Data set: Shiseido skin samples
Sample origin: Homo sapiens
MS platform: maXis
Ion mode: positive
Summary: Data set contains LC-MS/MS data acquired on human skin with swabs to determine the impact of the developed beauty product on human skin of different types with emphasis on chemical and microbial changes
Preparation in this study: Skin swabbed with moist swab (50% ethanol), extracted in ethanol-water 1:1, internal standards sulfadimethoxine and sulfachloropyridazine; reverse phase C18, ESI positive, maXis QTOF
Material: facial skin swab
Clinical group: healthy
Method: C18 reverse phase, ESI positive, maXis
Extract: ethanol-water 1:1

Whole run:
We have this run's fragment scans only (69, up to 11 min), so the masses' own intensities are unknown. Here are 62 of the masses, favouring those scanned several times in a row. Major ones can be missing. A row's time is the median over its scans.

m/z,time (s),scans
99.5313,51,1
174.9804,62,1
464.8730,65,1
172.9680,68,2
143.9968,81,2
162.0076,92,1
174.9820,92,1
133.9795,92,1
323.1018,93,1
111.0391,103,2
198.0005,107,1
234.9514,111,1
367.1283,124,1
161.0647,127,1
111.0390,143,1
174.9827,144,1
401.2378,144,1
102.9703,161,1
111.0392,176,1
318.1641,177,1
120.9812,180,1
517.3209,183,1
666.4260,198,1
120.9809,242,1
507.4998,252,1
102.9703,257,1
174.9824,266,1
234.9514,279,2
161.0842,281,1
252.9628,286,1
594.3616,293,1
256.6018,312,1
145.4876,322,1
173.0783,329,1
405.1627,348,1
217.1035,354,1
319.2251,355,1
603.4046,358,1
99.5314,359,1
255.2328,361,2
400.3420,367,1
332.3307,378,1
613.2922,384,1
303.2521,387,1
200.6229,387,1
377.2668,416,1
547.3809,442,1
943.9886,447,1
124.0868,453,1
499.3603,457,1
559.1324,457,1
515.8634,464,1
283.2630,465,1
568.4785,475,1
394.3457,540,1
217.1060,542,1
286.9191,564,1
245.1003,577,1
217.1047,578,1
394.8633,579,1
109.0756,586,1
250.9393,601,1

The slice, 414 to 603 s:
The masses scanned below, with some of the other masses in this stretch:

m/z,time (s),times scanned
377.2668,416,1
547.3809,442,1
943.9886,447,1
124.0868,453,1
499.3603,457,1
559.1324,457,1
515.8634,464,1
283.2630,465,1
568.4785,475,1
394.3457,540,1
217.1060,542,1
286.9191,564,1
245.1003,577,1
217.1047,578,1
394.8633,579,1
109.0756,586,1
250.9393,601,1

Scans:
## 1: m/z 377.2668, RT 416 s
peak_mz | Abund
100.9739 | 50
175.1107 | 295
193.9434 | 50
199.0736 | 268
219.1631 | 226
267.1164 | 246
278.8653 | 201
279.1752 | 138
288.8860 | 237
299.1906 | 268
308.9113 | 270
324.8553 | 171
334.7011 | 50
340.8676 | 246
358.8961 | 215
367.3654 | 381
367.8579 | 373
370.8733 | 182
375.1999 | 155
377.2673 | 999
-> Tentative composition C21H38NaO4+. This ion alone may not settle the call. Much of the strong signal is not assigned to this ion.

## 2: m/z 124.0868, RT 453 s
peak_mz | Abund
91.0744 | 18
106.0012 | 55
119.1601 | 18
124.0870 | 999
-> Tentative composition C6H10N3+.

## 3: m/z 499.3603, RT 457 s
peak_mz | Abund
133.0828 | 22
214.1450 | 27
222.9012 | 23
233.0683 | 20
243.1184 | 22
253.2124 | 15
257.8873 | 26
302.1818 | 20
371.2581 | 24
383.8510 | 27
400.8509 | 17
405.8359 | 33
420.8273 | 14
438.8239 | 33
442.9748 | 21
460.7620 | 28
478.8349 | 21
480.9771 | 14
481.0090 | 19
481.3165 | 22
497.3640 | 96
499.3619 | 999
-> Ion formula C26H52NaO7+; adduct and structure open. This ion alone may not settle the call.

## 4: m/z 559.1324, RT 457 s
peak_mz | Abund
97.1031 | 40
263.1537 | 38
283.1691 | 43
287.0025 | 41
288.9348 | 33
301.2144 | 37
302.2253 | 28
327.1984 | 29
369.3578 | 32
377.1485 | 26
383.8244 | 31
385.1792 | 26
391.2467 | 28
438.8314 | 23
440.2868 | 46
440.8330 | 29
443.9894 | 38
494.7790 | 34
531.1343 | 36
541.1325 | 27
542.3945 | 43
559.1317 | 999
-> Neutral losses: CO to 531.1343.

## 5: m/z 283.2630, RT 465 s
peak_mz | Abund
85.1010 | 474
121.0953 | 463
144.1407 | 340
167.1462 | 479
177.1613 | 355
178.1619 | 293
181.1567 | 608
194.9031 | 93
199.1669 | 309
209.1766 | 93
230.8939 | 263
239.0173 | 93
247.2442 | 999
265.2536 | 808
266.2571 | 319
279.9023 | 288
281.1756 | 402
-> Ion formula C18H35O2+; adduct and structure open.

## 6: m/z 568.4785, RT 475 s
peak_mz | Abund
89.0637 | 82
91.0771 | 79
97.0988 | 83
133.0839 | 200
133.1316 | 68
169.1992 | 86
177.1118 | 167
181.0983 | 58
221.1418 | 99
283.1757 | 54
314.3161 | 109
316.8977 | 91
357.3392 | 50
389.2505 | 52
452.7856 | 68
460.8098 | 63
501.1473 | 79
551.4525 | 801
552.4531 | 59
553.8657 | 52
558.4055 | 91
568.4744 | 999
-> Tentatively CCCCCCCCCCCCCCCCOCCOCCOCCOCCOCCOCCOCCO or a related isomer (C30H62O8, [M+NH4]+). Confidence 0.61. Class: Organooxygen compounds. A better scan would help confirm this.
Peaks:
- m/z 568.4744 C30H66NO8+ (precursor)
- m/z 551.4525 C30H63O8+ (NH3 lost)
- m/z 283.1757 C12H27O7+
- m/z 91.0771 C4H11O2+

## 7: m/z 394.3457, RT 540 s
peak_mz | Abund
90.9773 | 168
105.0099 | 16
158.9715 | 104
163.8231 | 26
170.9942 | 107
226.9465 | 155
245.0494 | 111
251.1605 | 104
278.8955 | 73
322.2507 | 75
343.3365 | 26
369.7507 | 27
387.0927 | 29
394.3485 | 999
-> Tentative composition C28H44N+. A better scan would help confirm this.

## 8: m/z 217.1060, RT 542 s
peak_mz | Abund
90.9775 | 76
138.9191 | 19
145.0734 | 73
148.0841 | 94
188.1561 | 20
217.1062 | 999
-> Likely inorganic or metal-containing ion. A better scan would help confirm this. Confidence 0.77.

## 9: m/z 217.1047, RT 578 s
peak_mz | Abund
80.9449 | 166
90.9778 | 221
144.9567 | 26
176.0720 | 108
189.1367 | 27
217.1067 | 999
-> Likely inorganic or metal-containing ion. A better scan would help confirm this. Confidence 0.78.

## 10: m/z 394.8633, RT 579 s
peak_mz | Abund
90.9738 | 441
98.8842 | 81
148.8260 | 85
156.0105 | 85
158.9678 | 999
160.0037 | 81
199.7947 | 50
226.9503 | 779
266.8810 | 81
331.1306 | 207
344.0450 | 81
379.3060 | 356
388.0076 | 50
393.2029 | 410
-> Likely inorganic or metal-containing ion. Confidence 0.80.

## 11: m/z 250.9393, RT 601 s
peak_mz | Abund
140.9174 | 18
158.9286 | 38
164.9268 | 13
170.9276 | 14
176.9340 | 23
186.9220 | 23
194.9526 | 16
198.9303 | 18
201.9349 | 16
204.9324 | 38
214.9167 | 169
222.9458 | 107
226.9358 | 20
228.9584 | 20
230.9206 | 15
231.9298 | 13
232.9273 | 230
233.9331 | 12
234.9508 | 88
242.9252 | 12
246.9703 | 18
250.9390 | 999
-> Likely inorganic or metal-containing ion. Confidence 0.80.

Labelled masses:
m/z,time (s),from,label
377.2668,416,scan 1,tentatively C21H38NaO4+ (the spectrum may be mixed)
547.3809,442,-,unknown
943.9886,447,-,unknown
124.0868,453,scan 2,tentatively C6H10N3+
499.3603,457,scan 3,probably C26H52NaO7+
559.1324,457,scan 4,unknown
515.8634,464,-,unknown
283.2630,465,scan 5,probably C18H35O2+
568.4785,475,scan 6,"tentatively CCCCCCCCCCCCCCCCOCCOCCOCCOCCOCCOCCOCCO or an isomer, C30H62O8 [M+NH4]+, usually a lab contaminant"
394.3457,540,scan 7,tentatively C28H44N+
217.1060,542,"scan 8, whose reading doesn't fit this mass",unknown
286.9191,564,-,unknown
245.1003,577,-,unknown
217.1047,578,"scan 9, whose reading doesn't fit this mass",unknown
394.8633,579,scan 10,probably an inorganic or metal-containing ion
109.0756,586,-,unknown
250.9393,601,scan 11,probably an inorganic or metal-containing ion